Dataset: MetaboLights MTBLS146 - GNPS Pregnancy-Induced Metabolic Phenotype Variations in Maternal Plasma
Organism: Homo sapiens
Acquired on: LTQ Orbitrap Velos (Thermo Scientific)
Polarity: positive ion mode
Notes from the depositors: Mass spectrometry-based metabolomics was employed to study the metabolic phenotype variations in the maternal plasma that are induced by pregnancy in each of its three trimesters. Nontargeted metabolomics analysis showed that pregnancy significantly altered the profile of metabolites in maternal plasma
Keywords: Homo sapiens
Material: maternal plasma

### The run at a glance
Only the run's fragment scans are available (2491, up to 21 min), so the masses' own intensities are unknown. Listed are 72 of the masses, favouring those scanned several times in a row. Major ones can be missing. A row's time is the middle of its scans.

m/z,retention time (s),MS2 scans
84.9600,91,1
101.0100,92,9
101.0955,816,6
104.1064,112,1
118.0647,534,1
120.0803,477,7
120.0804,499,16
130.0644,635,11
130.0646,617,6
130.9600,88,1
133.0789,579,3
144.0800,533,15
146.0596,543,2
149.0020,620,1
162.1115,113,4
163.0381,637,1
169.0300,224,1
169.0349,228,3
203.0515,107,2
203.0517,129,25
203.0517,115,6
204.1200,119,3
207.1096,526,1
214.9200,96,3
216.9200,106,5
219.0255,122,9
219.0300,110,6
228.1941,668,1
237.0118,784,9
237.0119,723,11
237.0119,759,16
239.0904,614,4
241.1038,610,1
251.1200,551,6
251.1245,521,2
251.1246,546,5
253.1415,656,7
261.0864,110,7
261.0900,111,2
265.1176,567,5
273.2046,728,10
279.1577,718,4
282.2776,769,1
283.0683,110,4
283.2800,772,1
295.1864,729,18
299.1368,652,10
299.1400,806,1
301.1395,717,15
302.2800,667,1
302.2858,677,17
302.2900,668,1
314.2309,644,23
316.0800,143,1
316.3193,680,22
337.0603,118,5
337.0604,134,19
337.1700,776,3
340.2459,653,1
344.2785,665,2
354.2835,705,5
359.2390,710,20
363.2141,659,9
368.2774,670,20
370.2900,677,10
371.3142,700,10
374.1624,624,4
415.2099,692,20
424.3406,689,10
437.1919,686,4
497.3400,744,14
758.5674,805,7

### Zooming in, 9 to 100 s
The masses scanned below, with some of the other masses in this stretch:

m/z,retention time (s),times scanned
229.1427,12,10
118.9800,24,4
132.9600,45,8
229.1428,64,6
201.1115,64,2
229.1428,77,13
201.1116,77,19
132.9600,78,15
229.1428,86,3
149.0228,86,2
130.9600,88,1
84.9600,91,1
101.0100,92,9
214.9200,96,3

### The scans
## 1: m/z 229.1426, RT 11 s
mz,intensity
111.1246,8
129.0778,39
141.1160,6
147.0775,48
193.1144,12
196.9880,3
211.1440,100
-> Tentative composition C12H21O4+. This scan alone may not settle the call. Much of the strong signal is not assigned to this ion.

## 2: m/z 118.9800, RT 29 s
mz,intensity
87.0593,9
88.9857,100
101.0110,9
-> Reads as inorganic or metal-containing ion. This scan alone may not settle the call. Estimated probability 0.78.

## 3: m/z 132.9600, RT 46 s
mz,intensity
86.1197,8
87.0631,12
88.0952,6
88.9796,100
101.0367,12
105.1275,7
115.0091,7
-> Reads as inorganic or metal-containing ion. This scan alone may not settle the call. Estimated probability 0.78.

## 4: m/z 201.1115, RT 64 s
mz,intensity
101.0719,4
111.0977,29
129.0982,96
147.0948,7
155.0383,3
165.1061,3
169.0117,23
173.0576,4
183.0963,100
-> Tentative composition C10H17O4+. This scan alone may not settle the call. Much of the strong signal is not assigned to this ion.

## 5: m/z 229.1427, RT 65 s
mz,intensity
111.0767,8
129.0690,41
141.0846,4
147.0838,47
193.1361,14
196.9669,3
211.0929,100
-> Tentative composition C12H21O4+. This scan alone may not settle the call. Much of the strong signal is not assigned to this ion.

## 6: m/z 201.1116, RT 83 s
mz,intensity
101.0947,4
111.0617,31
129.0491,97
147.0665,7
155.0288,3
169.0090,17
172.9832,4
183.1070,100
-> Tentative composition C10H17O4+. This scan alone may not settle the call. Much of the strong signal is not assigned to this ion.

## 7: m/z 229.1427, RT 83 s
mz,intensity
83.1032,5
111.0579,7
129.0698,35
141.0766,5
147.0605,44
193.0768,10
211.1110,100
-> Composition C12H21O4+; not identified further. This scan alone may not settle the call. Much of the strong signal is not assigned to this ion.

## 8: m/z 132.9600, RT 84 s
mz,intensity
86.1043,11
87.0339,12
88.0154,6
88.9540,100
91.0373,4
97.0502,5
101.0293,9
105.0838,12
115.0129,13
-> Reads as inorganic or metal-containing ion. This scan alone may not settle the call. Estimated probability 0.78.

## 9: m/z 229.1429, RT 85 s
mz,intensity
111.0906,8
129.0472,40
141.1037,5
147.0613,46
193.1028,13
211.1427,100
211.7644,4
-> Tentative composition C12H21O4+. This scan alone may not settle the call. Much of the strong signal is not assigned to this ion.

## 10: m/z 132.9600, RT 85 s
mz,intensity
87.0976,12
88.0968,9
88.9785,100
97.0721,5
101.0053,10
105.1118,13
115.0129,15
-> Reads as inorganic or metal-containing ion. This scan alone may not settle the call. Estimated probability 0.78.

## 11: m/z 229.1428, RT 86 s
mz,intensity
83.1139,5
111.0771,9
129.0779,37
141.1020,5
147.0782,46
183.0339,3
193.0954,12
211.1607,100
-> Composition C12H21O4+; not identified further. This scan alone may not settle the call. Much of the strong signal is not assigned to this ion.

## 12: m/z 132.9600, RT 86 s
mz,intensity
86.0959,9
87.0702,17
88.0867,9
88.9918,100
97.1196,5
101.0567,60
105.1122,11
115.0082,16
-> Reads as inorganic or metal-containing ion. This scan alone may not settle the call. Estimated probability 0.78.

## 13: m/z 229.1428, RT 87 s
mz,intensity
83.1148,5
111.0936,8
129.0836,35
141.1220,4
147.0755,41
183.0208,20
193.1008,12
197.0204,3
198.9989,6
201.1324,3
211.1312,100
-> Tentative composition C12H21O4+. This scan alone may not settle the call. Much of the strong signal is not assigned to this ion.

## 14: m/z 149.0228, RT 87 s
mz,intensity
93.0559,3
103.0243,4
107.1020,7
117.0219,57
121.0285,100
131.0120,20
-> Tentative composition C8H5O3+. Estimated probability 0.84.
Assigned peaks: 121.0285: C7H5O2+ (CO lost)

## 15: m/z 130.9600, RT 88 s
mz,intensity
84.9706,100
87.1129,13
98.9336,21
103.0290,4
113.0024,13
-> Reads as inorganic or metal-containing ion. This scan alone may not settle the call. Estimated probability 0.78.

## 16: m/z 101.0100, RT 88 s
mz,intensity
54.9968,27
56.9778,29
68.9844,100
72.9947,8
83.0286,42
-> Reads as inorganic or metal-containing ion. This scan alone may not settle the call. Estimated probability 0.77.

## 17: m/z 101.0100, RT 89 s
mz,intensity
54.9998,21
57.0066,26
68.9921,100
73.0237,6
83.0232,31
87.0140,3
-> Reads as inorganic or metal-containing ion. This scan alone may not settle the call. Estimated probability 0.78.

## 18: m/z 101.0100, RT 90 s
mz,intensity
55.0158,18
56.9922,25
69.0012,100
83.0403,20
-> Reads as inorganic or metal-containing ion. This scan alone may not settle the call. Estimated probability 0.78.

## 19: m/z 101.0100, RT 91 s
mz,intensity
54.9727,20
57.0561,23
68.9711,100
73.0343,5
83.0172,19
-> Reads as inorganic or metal-containing ion. Estimated probability 0.80.

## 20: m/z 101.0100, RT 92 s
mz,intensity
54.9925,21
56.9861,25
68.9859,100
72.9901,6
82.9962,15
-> Reads as inorganic or metal-containing ion. This scan alone may not settle the call. Estimated probability 0.70.

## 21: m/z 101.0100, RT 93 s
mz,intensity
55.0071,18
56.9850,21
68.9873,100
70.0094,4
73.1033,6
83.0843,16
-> Reads as inorganic or metal-containing ion. This scan alone may not settle the call. Estimated probability 0.78.

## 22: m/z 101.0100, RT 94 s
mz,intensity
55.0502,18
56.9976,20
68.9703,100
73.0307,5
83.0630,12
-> Reads as inorganic or metal-containing ion. This scan alone may not settle the call. Estimated probability 0.78.

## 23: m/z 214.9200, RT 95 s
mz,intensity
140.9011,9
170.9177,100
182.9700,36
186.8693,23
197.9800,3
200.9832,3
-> Reads as inorganic or metal-containing ion. This scan alone may not settle the call. Estimated probability 0.78.

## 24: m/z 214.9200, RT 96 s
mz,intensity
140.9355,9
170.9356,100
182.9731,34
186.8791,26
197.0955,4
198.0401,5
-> Reads as inorganic or metal-containing ion. This scan alone may not settle the call. Estimated probability 0.78.

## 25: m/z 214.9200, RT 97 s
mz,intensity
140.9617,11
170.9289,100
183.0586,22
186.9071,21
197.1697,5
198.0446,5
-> Reads as inorganic or metal-containing ion. This scan alone may not settle the call. Estimated probability 0.78.

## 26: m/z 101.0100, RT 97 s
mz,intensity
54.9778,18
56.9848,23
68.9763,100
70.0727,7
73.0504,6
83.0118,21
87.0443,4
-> Reads as inorganic or metal-containing ion. Estimated probability 0.80.

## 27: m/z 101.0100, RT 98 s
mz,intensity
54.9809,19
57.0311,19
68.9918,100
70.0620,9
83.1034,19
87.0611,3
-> Reads as inorganic or metal-containing ion. This scan alone may not settle the call. Estimated probability 0.78.

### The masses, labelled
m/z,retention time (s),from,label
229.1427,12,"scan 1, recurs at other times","tentatively C12H21O4+ (the spectrum may be mixed) (perhaps background, or a peak's tail)"
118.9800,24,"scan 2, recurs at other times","probably an inorganic or metal-containing ion (perhaps background, or a peak's tail)"
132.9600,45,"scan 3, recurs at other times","probably an inorganic or metal-containing ion (perhaps background, or a peak's tail)"
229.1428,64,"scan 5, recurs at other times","tentatively C12H21O4+ (the spectrum may be mixed) (perhaps background, or a peak's tail)"
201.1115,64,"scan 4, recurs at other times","tentatively C10H17O4+ (the spectrum may be mixed) (perhaps background, or a peak's tail)"
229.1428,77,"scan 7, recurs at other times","probably C12H21O4+ (the spectrum may be mixed) (perhaps background, or a peak's tail)"
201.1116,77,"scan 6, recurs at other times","tentatively C10H17O4+ (the spectrum may be mixed) (perhaps background, or a peak's tail)"
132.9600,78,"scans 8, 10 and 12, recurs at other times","probably an inorganic or metal-containing ion (perhaps background, or a peak's tail)"
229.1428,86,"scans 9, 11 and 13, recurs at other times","tentatively C12H21O4+ (the spectrum may be mixed) (perhaps background, or a peak's tail)"
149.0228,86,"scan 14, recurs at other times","tentatively C8H5O3+ (perhaps background, or a peak's tail)"
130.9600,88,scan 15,probably an inorganic or metal-containing ion
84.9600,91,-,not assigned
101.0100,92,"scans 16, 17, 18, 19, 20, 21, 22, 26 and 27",probably an inorganic or metal-containing ion
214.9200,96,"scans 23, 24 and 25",probably an inorganic or metal-containing ion